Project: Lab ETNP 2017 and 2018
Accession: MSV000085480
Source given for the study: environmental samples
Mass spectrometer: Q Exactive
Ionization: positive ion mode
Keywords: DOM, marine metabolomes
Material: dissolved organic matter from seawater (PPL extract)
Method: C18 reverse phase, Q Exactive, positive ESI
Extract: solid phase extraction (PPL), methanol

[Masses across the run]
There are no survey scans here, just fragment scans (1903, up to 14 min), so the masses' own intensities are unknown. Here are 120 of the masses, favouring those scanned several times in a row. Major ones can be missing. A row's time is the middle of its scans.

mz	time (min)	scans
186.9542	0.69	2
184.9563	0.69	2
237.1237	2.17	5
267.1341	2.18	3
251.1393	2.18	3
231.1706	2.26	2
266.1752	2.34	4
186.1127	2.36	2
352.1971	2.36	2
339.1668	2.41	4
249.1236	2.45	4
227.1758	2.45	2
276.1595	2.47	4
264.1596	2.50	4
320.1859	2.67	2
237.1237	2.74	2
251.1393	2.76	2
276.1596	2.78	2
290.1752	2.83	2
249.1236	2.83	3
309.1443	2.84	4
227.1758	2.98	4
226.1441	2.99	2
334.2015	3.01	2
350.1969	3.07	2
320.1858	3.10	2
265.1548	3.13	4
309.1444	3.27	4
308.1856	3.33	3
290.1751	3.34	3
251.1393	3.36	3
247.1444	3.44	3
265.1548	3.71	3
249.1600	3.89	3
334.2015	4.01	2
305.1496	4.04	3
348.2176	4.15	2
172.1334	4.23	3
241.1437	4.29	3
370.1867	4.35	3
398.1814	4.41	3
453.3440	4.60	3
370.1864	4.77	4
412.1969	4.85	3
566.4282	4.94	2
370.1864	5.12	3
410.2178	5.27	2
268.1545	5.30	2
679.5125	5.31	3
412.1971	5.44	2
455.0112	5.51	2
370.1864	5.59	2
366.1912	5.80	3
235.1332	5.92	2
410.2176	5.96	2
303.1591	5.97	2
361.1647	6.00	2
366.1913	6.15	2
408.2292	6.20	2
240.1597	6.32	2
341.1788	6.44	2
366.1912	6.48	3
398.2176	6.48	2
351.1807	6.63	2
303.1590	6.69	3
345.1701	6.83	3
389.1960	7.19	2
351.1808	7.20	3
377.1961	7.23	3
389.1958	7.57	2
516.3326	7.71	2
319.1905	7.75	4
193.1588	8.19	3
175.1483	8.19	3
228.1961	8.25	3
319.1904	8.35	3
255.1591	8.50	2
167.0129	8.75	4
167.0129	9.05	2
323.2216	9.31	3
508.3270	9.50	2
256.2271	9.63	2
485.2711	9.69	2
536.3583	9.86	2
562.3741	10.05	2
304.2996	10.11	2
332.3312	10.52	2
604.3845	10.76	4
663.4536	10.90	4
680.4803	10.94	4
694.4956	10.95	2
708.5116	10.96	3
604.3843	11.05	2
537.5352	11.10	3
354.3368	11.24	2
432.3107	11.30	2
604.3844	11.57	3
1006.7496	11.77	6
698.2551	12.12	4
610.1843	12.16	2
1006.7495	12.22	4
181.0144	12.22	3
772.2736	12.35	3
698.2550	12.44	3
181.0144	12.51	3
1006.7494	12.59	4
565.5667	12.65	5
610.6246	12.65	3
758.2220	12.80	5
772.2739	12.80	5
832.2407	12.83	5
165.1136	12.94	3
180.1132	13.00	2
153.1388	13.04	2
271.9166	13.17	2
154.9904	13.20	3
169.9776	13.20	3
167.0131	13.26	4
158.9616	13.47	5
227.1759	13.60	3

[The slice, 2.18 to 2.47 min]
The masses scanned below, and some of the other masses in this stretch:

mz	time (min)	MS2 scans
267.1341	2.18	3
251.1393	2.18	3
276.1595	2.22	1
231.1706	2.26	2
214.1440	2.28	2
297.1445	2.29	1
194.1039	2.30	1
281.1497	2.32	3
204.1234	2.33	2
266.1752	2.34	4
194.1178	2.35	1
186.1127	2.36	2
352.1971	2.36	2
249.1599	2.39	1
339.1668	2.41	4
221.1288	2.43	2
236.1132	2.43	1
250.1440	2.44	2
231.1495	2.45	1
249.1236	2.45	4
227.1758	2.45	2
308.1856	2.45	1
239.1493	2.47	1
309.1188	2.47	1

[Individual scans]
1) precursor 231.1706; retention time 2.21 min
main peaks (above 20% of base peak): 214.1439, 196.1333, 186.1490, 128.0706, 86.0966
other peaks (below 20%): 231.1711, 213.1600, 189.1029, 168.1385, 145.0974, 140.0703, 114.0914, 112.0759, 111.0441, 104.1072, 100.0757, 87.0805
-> Ion formula C11H23N2O3+; adduct and structure open. (p = 1.00). Likely class: Fatty Acyls.
Peak assignments: 231.1711 = precursor; 214.1439 = C11H20NO3+; 213.1600 = C11H21N2O2+; 196.1333 = C11H18NO2+; 186.1490 = C10H20NO2+; 168.1385 = C10H18NO+; 145.0974 = C6H13N2O2+; 128.0706 = C6H10NO2+; 114.0914 = C6H12NO+; 112.0759 = C6H10NO+; 111.0441 = C6H7O2+; 104.1072 = C5H14NO+; 100.0757 = C5H10NO+; 87.0805 = C5H11O+; 86.0966 = C5H12N+

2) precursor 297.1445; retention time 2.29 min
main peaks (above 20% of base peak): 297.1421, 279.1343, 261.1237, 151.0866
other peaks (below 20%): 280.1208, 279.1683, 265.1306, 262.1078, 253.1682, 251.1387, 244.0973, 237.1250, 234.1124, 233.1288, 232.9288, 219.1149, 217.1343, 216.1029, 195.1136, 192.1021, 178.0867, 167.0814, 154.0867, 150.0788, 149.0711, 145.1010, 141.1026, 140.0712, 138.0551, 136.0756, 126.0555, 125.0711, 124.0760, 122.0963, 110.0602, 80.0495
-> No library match. Formula candidates: C14H21N2O5+, score 0.97. If right, neutral C14H20N2O5, [M+H]+. Assuming C14H21N2O5+: assigned ions: 279.1343 C14H19N2O4+, 262.1078 C14H16NO4+, 261.1237 C14H17N2O3+, 251.1387 C13H19N2O3+, 244.0973 C14H14NO3+, 234.1124 C13H16NO3+, 233.1288 C13H17N2O2+, 217.1343 C13H17N2O+, 216.1029 C13H14NO2+, 195.1136 C10H15N2O2+, 192.1021 C11H14NO2+, 178.0867 C10H12NO2+, 167.0814 C8H11N2O2+, 154.0867 C8H12NO2+, 151.0866 C8H11N2O+, 149.0711 C8H9N2O+, 138.0551 C7H8NO2+, 136.0756 C8H10NO+, 125.0711 C6H9N2O+, 124.0760 C7H10NO+, 122.0963 C8H12N+, 110.0602 C6H8NO+, 80.0495 C5H6N+. Mass differences fit H2O to 279.1343, 2 H2O to 261.1237, CH2O2 to 251.1387, C6H10O4 to 151.0866.

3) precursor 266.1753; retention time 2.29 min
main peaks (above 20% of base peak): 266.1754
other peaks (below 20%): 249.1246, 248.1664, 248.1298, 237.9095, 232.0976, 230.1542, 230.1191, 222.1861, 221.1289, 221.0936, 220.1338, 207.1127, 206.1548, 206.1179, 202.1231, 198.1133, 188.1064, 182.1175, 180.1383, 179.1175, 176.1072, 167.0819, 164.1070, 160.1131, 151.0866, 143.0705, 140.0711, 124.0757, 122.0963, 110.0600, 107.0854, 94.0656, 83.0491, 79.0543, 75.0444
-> Ion formula C15H24NO3+; adduct and structure open.

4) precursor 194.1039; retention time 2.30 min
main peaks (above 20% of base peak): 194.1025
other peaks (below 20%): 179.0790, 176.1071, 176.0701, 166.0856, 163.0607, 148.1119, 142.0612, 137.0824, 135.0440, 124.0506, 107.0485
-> Tentative composition C8H12N5O+.

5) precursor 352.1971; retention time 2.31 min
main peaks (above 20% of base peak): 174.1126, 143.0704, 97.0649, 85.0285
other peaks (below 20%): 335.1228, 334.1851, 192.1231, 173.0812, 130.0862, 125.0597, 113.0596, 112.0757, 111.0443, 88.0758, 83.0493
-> Tentative composition C15H30NO8+. (p = 0.90).
Peak assignments: 334.1851 = C15H28NO7+; 192.1231 = C8H18NO4+; 174.1126 = C8H16NO3+; 173.0812 = C8H13O4+; 143.0704 = C7H11O3+; 130.0862 = C6H12NO2+; 125.0597 = C7H9O2+; 113.0596 = C6H9O2+; 112.0757 = C6H10NO+; 111.0443 = C6H7O2+; 97.0649 = C6H9O+; 88.0758 = C4H10NO+; 85.0285 = C4H5O2+; 83.0493 = C5H7O+

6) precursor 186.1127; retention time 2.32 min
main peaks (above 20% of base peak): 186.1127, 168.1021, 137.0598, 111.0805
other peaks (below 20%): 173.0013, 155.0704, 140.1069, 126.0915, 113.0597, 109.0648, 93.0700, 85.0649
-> Ion formula C9H16NO3+; adduct and structure open. (p = 1.00).
Peak assignments: 186.1127 = precursor; 168.1021 = C9H14NO2+; 155.0704 = C8H11O3+; 137.0598 = C8H9O2+; 126.0915 = C7H12NO+; 113.0597 = C6H9O2+; 111.0805 = C7H11O+; 93.0700 = C7H9+; 85.0649 = C5H9O+

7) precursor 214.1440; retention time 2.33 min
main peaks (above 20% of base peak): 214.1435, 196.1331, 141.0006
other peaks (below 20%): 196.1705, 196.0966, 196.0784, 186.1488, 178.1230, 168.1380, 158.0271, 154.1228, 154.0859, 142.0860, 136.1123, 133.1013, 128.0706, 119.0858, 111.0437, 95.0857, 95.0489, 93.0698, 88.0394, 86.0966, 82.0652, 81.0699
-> Ion formula C11H20NO3+; adduct and structure open. (p = 1.00).
Peak assignments: 214.1435 = precursor; 196.1331 = C11H18NO2+; 186.1488 = C10H20NO2+; 178.1230 = C11H16NO+; 168.1380 = C10H18NO+; 154.1228 = C9H16NO+; 142.0860 = C7H12NO2+; 136.1123 = C9H14N+; 133.1013 = C10H13+; 128.0706 = C6H10NO2+; 119.0858 = C9H11+; 95.0489 = C6H7O+; 93.0698 = C7H9+; 86.0966 = C5H12N+

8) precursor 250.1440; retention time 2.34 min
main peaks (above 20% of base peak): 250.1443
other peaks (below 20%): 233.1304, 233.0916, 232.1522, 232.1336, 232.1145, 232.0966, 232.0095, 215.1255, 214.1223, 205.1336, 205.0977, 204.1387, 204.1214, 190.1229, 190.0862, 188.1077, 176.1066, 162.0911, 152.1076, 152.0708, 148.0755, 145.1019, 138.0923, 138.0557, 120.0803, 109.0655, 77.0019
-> Tentative composition C14H20NO3+.

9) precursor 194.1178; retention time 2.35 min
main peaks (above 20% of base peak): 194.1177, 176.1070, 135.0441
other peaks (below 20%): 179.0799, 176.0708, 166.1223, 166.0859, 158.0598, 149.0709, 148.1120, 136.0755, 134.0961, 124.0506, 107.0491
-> C11H16NO2+; most likely C11H15NO2 as [M+H]+. No structure assigned. (p = 0.81).
Candidates for C11H15NO2 [M+H]+, with the chance of each: 2-phenyl-2-(propylamino)acetic acid, CCCNC(C(=O)O)c1ccccc1 (0.11); 2-phenyl-2-(trimethylazaniumyl)acetate, C[N+](C)(C)C(C(=O)[O-])c1ccccc1 (0.07); not listed (0.82)
Peak assignments: 194.1177 = precursor; 176.1070 = C11H14NO+; 148.1120 = C10H14N+; 136.0755 = C8H10NO+; 135.0441 = C8H7O2+; 107.0491 = C7H7O+

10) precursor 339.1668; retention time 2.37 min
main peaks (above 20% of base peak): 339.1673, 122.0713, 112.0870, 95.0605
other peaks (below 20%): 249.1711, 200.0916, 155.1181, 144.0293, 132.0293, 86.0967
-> C15H23N4O5+; most likely C15H22N4O5 as [M+H]+. No structure assigned. (p = 0.88).
Candidates for C15H22N4O5 [M+H]+, with the chance of each: CC(C)CC(NC(=O)C1OC1C(=O)O)C(=O)NCCc1cnc[nH]1 (in silico) (0.21); not listed (0.79)
Peak assignments: 339.1673 = precursor; 249.1711 = C13H21N4O+; 200.0916 = C9H14NO4+; 155.1181 = C8H15N2O+; 132.0293 = C4H6NO4+; 122.0713 = C6H8N3+; 112.0870 = C5H10N3+; 95.0605 = C5H7N2+; 86.0967 = C5H12N+

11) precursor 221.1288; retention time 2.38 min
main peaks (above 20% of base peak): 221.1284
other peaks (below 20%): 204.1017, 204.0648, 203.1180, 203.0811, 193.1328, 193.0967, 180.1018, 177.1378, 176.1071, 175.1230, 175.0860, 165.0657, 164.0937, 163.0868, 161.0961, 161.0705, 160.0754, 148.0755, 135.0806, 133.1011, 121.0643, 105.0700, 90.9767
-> Ion formula C12H17N2O2+; adduct and structure open. (p = 0.99).
Peak assignments: 221.1284 = precursor; 204.1017 = C12H14NO2+; 203.1180 = C12H15N2O+; 193.1328 = C11H17N2O+; 193.0967 = C10H13N2O2+; 177.1378 = C11H17N2+; 176.1071 = C11H14NO+; 175.1230 = C11H15N2+; 175.0860 = C10H11N2O+; 165.0657 = C8H9N2O2+; 163.0868 = C9H11N2O+; 161.0961 = C11H13O+; 161.0705 = C9H9N2O+; 160.0754 = C10H10NO+; 148.0755 = C9H10NO+; 135.0806 = C9H11O+; 133.1011 = C10H13+

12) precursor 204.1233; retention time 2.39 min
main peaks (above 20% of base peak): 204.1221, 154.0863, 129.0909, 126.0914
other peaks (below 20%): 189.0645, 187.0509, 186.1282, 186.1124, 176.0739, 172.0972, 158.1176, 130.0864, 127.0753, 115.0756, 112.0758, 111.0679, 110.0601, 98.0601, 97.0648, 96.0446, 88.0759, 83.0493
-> Ion formula C9H18NO4+; adduct and structure open. (p = 1.00).
Peak assignments: 204.1221 = precursor; 186.1124 = C9H16NO3+; 172.0972 = C8H14NO3+; 158.1176 = C8H16NO2+; 154.0863 = C8H12NO2+; 130.0864 = C6H12NO2+; 129.0909 = C7H13O2+; 127.0753 = C7H11O2+; 126.0914 = C7H12NO+; 115.0756 = C6H11O2+; 112.0758 = C6H10NO+; 110.0601 = C6H8NO+; 98.0601 = C5H8NO+; 97.0648 = C6H9O+; 96.0446 = C5H6NO+; 88.0759 = C4H10NO+; 83.0493 = C5H7O+

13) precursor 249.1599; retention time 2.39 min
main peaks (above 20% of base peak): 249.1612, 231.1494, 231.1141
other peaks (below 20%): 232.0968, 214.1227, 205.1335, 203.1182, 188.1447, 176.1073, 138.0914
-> C14H21N2O2+; most likely C14H20N2O2 as [M+H]+. No structure assigned. (p = 0.73).
Peak assignments: 249.1612 = precursor; 231.1494 = C14H19N2O+; 214.1227 = C14H16NO+; 203.1182 = C12H15N2O+

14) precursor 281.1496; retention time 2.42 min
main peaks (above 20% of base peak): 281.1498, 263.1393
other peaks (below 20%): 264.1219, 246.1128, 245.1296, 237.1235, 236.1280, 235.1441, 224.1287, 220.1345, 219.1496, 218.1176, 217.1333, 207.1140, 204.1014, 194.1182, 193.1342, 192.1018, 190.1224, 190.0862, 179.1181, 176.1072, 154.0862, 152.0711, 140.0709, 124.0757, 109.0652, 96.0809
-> Ion formula C14H21N2O4+; adduct and structure open. (p = 0.96).
Peak assignments: 281.1498 = precursor; 264.1219 = C14H18NO4+; 263.1393 = C14H19N2O3+; 246.1128 = C14H16NO3+; 245.1296 = C14H17N2O2+; 237.1235 = C12H17N2O3+; 236.1280 = C13H18NO3+; 235.1441 = C13H19N2O2+; 224.1287 = C12H18NO3+; 219.1496 = C13H19N2O+; 218.1176 = C13H16NO2+; 217.1333 = C13H17N2O+; 194.1182 = C11H16NO2+; 193.1342 = C11H17N2O+; 192.1018 = C11H14NO2+; 190.0862 = C11H12NO2+; 179.1181 = C10H15N2O+; 176.1072 = C11H14NO+; 154.0862 = C8H12NO2+; 140.0709 = C7H10NO2+; 124.0757 = C7H10NO+; 109.0652 = C7H9O+; 96.0809 = C6H10N+

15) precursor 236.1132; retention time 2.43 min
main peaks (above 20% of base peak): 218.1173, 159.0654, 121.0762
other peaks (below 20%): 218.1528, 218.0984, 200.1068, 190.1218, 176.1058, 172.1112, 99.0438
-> [M+NH4]+ of C9H14O6; best candidate, uncertain: triacetin, CC(=O)OCC(COC(C)=O)OC(C)=O. (p = 0.59).
Candidates for C9H14O6 [M+NH4]+, with the chance of each: triacetin, CC(=O)OCC(COC(C)=O)OC(C)=O (0.59); 1,1-diacetyloxypropan-2-yl acetate, CC(=O)OC(C)C(OC(C)=O)OC(C)=O (0.11); 3,3-diacetyloxypropyl acetate, CC(=O)OCCC(OC(C)=O)OC(C)=O (0.03); not listed (0.27)
Peak assignments: 159.0654 = C7H11O4+; 99.0438 = C5H7O2+

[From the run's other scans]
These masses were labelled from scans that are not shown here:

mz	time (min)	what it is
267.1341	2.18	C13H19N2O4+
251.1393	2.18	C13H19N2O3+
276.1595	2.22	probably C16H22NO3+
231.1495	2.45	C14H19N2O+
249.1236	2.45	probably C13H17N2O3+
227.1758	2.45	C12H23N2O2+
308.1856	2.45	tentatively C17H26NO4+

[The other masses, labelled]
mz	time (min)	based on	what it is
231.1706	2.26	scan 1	C11H23N2O3+
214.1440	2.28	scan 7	C11H20NO3+
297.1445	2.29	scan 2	unlabelled
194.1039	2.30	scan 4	tentatively C8H12N5O+
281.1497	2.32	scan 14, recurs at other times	C14H21N2O4+ (perhaps background, or a peak's tail)
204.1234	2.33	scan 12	C9H18NO4+
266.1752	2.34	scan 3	probably C15H24NO3+
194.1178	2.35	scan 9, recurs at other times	probably C11H15NO2 [M+H]+ (perhaps background, or a peak's tail)
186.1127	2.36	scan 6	C9H16NO3+
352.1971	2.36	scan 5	tentatively C15H30NO8+
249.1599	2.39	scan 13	probably C14H20N2O2 [M+H]+
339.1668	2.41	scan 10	probably C15H22N4O5 [M+H]+
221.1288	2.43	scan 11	C12H17N2O2+
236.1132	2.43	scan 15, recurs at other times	tentatively triacetin, C9H14O6 [M+NH4]+ (perhaps background, or a peak's tail)
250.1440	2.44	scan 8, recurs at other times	tentatively C14H20NO3+ (perhaps background, or a peak's tail)
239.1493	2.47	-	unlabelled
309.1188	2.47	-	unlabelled